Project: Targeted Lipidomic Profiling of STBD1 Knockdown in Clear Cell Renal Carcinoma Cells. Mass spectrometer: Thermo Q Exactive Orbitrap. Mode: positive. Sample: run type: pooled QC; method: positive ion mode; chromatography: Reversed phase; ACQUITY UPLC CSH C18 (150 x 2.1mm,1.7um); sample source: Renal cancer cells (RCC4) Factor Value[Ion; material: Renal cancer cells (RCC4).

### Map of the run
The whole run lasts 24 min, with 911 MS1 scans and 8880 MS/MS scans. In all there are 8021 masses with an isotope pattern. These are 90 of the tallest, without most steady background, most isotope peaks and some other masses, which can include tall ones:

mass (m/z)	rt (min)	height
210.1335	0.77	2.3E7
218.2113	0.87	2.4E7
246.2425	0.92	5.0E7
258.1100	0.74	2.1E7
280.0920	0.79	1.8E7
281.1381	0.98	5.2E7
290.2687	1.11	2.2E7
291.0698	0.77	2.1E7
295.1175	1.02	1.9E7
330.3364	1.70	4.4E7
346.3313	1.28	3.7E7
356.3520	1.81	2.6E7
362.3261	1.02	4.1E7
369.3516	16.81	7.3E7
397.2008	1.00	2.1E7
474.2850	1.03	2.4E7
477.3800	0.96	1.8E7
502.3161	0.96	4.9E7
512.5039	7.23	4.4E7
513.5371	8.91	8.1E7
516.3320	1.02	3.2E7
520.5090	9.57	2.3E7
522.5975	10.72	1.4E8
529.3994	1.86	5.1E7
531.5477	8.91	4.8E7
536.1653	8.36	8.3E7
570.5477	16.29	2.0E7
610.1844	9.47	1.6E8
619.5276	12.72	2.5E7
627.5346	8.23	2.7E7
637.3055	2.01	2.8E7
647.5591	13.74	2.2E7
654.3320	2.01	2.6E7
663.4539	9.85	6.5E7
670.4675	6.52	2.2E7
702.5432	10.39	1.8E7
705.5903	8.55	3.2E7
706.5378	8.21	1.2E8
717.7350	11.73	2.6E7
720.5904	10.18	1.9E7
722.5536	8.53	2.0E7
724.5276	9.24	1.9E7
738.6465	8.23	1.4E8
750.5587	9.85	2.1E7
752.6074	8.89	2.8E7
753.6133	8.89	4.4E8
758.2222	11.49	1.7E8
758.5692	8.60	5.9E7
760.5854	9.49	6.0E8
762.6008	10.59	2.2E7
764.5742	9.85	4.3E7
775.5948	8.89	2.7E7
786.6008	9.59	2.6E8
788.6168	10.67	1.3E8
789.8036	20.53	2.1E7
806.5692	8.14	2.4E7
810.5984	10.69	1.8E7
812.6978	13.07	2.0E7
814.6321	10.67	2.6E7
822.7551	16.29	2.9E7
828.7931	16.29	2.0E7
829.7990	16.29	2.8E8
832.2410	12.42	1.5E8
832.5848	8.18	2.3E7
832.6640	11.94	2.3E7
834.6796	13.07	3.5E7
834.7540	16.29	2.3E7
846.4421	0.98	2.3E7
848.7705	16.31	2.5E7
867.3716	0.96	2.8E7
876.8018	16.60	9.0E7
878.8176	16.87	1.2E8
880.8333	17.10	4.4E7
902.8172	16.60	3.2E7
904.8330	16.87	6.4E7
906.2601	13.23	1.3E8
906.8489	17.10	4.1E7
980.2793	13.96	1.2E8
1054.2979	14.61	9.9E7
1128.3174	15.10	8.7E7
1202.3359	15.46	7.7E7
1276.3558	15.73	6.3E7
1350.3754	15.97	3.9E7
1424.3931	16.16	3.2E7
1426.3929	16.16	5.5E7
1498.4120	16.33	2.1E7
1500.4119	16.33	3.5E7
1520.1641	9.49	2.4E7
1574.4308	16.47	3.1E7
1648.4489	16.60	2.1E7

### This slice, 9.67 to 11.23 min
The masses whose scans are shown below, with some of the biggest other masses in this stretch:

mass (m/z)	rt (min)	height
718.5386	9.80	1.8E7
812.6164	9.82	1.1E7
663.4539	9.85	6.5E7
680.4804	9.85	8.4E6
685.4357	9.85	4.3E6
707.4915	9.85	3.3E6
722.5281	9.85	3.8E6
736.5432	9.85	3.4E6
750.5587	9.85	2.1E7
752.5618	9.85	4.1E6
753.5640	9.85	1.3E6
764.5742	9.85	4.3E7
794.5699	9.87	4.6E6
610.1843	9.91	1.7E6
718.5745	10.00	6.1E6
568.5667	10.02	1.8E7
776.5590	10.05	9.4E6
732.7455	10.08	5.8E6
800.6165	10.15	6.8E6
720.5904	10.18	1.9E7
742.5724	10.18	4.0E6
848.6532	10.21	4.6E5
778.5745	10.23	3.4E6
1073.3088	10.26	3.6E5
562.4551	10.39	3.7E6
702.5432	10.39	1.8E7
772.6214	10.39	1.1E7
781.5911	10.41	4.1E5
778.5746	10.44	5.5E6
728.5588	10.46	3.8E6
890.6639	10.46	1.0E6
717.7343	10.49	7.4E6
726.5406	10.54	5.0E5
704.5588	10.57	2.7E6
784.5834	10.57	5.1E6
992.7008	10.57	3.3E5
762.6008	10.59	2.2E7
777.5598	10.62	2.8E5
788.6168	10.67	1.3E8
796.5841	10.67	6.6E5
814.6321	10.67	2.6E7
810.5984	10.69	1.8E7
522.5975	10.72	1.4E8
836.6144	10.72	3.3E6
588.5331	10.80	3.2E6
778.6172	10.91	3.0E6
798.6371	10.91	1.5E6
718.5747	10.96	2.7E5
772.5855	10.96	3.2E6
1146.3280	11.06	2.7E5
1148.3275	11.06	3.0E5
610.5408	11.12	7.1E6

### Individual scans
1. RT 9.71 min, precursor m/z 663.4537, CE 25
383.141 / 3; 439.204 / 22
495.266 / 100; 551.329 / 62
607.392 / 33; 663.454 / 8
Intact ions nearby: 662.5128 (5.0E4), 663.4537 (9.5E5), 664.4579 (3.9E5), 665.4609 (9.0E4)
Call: Likely Tris(2,4-di-tert-butylphenyl)phosphate, CC(C)(C)c1ccc(OP(=O)(Oc2ccc(C(C)(C)C)cc2C(C)(C)C)Oc2ccc(C(C)(C)C)cc2C(C)(C)C)c(C(C)(C)C)c1 (C42H63O4P, [M+H]+).

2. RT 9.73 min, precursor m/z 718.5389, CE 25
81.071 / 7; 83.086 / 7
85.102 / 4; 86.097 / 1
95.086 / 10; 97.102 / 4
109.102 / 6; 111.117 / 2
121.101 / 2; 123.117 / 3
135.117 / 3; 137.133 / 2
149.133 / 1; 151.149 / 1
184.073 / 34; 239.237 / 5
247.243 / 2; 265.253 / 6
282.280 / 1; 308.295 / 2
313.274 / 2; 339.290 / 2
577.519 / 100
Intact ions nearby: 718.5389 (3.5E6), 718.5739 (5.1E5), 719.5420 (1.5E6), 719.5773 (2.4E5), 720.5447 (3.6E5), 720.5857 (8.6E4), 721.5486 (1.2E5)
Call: Composition C39H77NO8P+; not identified further.

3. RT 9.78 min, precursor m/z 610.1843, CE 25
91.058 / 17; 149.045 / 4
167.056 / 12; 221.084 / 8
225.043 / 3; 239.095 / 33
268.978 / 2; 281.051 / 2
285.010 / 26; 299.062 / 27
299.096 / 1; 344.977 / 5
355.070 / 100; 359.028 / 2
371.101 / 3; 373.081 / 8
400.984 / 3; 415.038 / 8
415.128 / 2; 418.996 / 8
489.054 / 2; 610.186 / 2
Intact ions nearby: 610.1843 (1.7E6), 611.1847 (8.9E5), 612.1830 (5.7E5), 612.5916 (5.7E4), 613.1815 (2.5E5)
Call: Reads as siloxane background ion.

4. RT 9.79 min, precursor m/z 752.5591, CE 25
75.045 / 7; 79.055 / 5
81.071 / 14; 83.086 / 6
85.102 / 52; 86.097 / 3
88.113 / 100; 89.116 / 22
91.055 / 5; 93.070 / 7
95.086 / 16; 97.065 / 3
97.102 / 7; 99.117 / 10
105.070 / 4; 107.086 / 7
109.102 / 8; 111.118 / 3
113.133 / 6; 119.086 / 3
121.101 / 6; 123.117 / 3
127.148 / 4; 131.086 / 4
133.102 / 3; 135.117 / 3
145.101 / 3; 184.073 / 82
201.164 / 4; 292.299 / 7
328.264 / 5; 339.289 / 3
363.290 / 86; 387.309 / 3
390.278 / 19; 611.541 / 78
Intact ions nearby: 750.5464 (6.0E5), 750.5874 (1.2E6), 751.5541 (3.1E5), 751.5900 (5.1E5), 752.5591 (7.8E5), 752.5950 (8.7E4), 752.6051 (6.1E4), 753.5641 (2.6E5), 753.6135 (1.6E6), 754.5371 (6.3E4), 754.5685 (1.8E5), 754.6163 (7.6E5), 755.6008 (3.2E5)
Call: Best ion formula, uncertain: C43H79NO7P+. Likely class: Glycerophospholipids.
Peak assignments:
75.045: C3H7O2+
79.055: C6H7+
81.071: C6H9+
83.086: C6H11+
85.102: C6H13+
88.113: C5H14N+
91.055: C7H7+
93.070: C7H9+
95.086: C7H11+
97.102: C7H13+
99.117: C7H15+
105.070: C8H9+
107.086: C8H11+
109.102: C8H13+
113.133: C8H17+
121.101: C9H13+
131.086: C10H11+
184.073: C5H15NO4P+
328.264: C22H34NO+
390.278: C20H41NO4P+
611.541: C41H71O3+

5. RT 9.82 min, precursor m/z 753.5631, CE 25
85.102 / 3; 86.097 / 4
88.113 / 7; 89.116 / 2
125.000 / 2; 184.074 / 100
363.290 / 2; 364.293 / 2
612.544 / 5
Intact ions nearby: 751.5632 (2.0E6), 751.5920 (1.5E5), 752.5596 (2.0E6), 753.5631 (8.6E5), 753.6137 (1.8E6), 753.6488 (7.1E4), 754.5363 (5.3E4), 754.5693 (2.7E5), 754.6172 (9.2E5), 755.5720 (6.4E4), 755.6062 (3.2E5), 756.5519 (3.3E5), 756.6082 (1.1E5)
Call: Probably PE O-38:5, C43H78NO7P, as [M+H]+. The selected precursor is its M+1 isotope peak. The spectrum may be mixed.

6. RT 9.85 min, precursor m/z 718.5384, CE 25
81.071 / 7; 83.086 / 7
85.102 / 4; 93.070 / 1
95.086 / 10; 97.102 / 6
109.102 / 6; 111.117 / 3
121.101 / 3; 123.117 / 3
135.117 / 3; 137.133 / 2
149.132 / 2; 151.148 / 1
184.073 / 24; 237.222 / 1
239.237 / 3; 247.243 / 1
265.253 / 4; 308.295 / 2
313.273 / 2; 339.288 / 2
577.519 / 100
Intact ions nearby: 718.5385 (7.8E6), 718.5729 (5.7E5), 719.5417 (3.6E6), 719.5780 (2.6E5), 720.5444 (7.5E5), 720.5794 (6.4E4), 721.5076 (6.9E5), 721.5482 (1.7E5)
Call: Composition C39H77NO8P+; not identified further.

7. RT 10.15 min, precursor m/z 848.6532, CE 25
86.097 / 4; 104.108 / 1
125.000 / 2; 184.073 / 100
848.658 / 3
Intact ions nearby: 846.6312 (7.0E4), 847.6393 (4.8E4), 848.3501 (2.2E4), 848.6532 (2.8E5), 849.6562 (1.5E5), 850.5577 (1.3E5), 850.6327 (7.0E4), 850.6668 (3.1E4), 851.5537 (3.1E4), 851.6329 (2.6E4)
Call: [M+H]+ of PC O-42:6, C50H90NO7P.
Peak assignments:
86.097: C5H12N+
184.073: C5H15NO4P+
848.658: C50H91NO7P+ precursor

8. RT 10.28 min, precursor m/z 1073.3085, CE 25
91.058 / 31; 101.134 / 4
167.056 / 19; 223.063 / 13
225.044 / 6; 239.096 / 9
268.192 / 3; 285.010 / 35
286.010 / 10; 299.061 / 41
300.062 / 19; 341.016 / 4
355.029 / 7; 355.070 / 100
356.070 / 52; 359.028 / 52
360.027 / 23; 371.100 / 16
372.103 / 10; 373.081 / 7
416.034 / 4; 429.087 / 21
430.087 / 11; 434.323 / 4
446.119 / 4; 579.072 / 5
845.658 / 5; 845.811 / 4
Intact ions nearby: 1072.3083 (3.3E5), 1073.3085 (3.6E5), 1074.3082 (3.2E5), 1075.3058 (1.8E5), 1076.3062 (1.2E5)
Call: Reads as siloxane background ion.

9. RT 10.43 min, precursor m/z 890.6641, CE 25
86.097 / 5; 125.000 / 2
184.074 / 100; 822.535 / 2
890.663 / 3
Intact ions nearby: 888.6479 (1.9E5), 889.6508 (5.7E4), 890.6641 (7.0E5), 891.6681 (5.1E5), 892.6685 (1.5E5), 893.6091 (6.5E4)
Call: [M+H]+ of PC 44:6, C52H92NO8P.
Peak assignments:
86.097: C5H12N+
184.074: C5H15NO4P+
890.663: C52H93NO8P+ precursor

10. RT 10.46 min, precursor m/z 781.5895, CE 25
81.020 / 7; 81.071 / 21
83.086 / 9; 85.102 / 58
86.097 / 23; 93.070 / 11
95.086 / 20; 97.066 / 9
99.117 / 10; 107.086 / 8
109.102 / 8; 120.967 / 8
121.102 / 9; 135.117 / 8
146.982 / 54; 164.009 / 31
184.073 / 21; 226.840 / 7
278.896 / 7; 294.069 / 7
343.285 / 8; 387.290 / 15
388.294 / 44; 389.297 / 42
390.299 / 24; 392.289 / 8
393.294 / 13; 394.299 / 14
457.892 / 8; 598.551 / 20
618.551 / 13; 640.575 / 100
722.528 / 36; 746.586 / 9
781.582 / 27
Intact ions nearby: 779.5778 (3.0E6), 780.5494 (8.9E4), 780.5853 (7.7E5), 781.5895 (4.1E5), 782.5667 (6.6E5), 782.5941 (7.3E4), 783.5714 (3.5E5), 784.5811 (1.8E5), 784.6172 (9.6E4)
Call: Fragments with one fitting formula: 135.117 C10H15+, 121.102 C9H13+, 109.102 C8H13+, 107.086 C8H11+, 99.117 C7H15+, 97.066 C6H9O+, 95.086 C7H11+, 93.070 C7H9+, 86.097 C5H12N+, 85.102 C6H13+, 83.086 C6H11+, 81.071 C6H9+.

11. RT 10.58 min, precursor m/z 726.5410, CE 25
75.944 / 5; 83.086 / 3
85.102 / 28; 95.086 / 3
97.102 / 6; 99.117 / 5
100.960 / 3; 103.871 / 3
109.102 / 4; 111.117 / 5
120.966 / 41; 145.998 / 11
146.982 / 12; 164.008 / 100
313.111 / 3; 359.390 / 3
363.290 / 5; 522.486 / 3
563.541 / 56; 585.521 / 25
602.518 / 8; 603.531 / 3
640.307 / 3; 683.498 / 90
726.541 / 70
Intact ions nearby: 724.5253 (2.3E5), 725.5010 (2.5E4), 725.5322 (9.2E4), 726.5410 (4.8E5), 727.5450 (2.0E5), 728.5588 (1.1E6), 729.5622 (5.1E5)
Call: Likely formula C39H78NO7P ([M+Na]+, ion C39H78NNaO7P+). Likely class: Glycerophospholipids.
Peak assignments:
85.102: C6H13+
97.102: C7H13+
99.117: C7H15+
109.102: C8H13+
111.117: C8H15+
145.998: C2H6NNaO3P+
146.982: C2H5NaO4P+
164.008: C2H8NNaO4P+
363.290: C21H40NaO3+
602.518: C38H68NO4+
726.541: C39H78NNaO7P+ precursor

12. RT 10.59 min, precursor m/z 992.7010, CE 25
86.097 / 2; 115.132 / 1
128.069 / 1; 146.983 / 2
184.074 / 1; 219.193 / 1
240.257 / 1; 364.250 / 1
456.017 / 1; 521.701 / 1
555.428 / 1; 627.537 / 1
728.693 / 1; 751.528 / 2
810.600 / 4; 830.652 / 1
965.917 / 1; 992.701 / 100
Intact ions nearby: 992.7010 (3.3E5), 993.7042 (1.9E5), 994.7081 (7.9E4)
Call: Precursor loses C6H10O5 to 830.652. Fragments with one fitting formula: 86.097 C5H12N+.

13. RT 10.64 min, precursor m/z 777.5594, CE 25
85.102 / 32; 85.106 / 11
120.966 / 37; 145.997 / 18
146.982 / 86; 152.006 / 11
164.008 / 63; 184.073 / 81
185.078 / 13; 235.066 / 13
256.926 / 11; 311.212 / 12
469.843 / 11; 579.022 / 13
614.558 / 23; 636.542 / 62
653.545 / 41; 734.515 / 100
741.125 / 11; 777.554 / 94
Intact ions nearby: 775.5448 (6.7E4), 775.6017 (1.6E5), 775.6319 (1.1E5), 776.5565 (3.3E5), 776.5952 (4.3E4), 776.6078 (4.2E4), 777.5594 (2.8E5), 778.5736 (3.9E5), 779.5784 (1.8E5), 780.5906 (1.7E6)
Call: Precursor loses C2H8NO4P to 636.542. Fragments with one fitting formula: 85.102 C6H13+.

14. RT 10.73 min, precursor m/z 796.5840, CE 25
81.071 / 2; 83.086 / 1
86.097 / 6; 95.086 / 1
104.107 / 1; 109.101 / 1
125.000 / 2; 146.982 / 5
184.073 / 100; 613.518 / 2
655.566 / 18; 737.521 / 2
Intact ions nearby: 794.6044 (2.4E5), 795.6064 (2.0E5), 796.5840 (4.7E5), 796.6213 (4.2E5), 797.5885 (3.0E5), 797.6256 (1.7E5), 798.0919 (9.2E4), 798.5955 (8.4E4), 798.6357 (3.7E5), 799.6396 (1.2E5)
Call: Composition C45H83NO8P+; not identified further. Likely class: Glycerophospholipids.
Peak assignments:
86.097: C5H12N+
184.073: C5H15NO4P+

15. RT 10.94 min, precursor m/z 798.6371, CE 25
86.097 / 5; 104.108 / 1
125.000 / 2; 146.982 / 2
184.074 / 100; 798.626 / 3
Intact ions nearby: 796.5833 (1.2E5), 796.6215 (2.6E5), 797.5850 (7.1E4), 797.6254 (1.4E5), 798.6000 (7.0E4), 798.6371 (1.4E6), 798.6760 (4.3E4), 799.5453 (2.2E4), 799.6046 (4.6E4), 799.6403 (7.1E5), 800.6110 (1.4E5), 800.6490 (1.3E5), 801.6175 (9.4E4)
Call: Lipid: PC O-38:3 (C46H88NO7P, [M+H]+).
Peak assignments:
86.097: C5H12N+
184.074: C5H15NO4P+

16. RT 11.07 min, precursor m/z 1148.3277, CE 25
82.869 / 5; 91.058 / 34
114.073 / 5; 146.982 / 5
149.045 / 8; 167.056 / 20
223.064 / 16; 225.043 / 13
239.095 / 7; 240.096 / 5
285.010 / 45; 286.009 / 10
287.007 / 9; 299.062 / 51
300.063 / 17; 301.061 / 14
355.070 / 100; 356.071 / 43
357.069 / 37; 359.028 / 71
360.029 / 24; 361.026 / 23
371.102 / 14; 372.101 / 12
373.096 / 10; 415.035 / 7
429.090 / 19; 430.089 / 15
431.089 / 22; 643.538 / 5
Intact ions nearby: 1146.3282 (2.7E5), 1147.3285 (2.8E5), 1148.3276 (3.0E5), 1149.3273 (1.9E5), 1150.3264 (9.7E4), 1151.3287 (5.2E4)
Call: Reads as siloxane background ion.

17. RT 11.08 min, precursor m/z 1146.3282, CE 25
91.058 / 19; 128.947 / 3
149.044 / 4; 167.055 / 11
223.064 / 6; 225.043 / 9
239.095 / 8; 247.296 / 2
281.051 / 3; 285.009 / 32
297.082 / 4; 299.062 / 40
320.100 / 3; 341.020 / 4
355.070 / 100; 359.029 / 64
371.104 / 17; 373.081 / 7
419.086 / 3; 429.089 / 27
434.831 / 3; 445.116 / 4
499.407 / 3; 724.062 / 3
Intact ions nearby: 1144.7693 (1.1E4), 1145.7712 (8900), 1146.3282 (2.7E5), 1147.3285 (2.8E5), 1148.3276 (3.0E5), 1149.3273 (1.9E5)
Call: Reads as siloxane background ion.

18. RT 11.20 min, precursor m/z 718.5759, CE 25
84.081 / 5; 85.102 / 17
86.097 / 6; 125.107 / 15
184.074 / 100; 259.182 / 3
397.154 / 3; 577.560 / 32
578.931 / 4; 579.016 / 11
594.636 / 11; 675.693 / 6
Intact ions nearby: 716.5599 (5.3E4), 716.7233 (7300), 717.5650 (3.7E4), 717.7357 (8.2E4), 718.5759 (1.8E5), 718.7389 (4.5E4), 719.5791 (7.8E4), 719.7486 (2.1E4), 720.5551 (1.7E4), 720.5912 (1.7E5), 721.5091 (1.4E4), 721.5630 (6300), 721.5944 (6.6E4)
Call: Composition C40H81NO7P+; not identified further. Likely class: Glycerophospholipids.
Peak assignments:
84.081: C5H10N+
85.102: C6H13+
86.097: C5H12N+
184.074: C5H15NO4P+

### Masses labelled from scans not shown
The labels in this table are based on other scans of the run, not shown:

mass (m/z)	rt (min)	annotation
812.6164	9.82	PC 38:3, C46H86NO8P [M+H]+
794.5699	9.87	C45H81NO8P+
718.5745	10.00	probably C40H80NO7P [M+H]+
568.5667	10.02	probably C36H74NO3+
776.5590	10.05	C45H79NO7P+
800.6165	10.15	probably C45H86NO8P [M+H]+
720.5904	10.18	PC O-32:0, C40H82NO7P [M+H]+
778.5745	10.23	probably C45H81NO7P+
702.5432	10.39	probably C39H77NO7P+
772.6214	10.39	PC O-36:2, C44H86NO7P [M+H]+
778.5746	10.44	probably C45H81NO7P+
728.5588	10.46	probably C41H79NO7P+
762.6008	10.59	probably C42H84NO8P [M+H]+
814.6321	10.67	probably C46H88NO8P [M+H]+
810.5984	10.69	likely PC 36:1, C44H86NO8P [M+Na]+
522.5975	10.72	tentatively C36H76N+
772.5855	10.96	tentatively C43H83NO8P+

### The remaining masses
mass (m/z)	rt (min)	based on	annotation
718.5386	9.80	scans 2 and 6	probably C39H77NO8P+
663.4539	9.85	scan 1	likely Tris(2,4-di-tert-butylphenyl)phosphate, C42H63O4P [M+H]+, usually a lab contaminant
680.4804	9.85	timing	probably [M+NH4]+ of the molecule that gives 663.4539 (likely Tris(2,4-di-tert-butylphenyl)phosphate), usually a lab contaminant
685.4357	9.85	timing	probably [M+Na]+ of the molecule that gives 663.4539 (likely Tris(2,4-di-tert-butylphenyl)phosphate), usually a lab contaminant
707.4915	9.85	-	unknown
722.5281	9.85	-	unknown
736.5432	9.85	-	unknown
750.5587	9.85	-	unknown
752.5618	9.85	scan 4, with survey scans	probably an isotope peak of 750.5587, and not the ion that its scan alone suggests
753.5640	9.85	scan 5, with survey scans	probably an isotope peak of 750.5587
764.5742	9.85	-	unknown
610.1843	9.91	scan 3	probably a siloxane background ion
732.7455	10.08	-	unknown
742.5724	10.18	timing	probably [M+Na]+ of the molecule that gives 720.5904 (PC O-32:0)
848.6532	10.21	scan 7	PC O-42:6, C50H90NO7P [M+H]+
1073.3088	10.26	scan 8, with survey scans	probably an isotope peak of 1072.3080
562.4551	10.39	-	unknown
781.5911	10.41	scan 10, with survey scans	probably an isotope peak of 778.5746
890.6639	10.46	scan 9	PC 44:6, C52H92NO8P [M+H]+
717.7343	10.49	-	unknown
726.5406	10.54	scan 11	probably C39H78NO7P [M+Na]+
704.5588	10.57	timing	probably [M+H]+ of the molecule that gives 726.5406 (C39H78NO7P)
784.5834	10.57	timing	probably [M+Na]+ of the molecule that gives 762.6008 (C42H84NO8P)
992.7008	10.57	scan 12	unknown
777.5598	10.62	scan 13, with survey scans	probably an isotope peak of 776.5562
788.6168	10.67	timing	probably [M+H]+ of the molecule that gives 810.5984 (likely PC 36:1)
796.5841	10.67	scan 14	C45H83NO8P+
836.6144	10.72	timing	probably [M+Na]+ of the molecule that gives 814.6321 (C46H88NO8P)
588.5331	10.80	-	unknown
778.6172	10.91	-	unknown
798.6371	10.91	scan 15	PC O-38:3, C46H88NO7P [M+H]+
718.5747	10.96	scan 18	C40H81NO7P+
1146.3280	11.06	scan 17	probably a siloxane background ion
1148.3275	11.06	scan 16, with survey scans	probably an isotope peak of 1146.3280
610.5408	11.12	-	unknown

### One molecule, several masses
- At 9.85 min, 3 masses probably come from one molecule, likely Tris(2,4-di-tert-butylphenyl)phosphate (C42H63O4P), usually a lab contaminant: 663.4539 [M+H]+, 685.4357 [M+Na]+ and 680.4804 [M+NH4]+.
- At 10.18 min, 2 masses probably come from one molecule, PC O-32:0 (C40H82NO7P): 720.5904 [M+H]+ and 742.5724 [M+Na]+.
- At 10.54 min, 2 masses probably come from one molecule, C39H78NO7P: 726.5406 [M+Na]+ and 704.5588 [M+H]+.
- At 10.59 min, 2 masses probably come from one molecule, C42H84NO8P: 762.6008 [M+H]+ and 784.5834 [M+Na]+.
- At 10.67 min, 2 masses probably come from one molecule, C46H88NO8P: 814.6321 [M+H]+ and 836.6144 [M+Na]+.
- At 10.69 min, 2 masses probably come from one molecule, likely PC 36:1 (C44H86NO8P): 810.5984 [M+Na]+ and 788.6168 [M+H]+.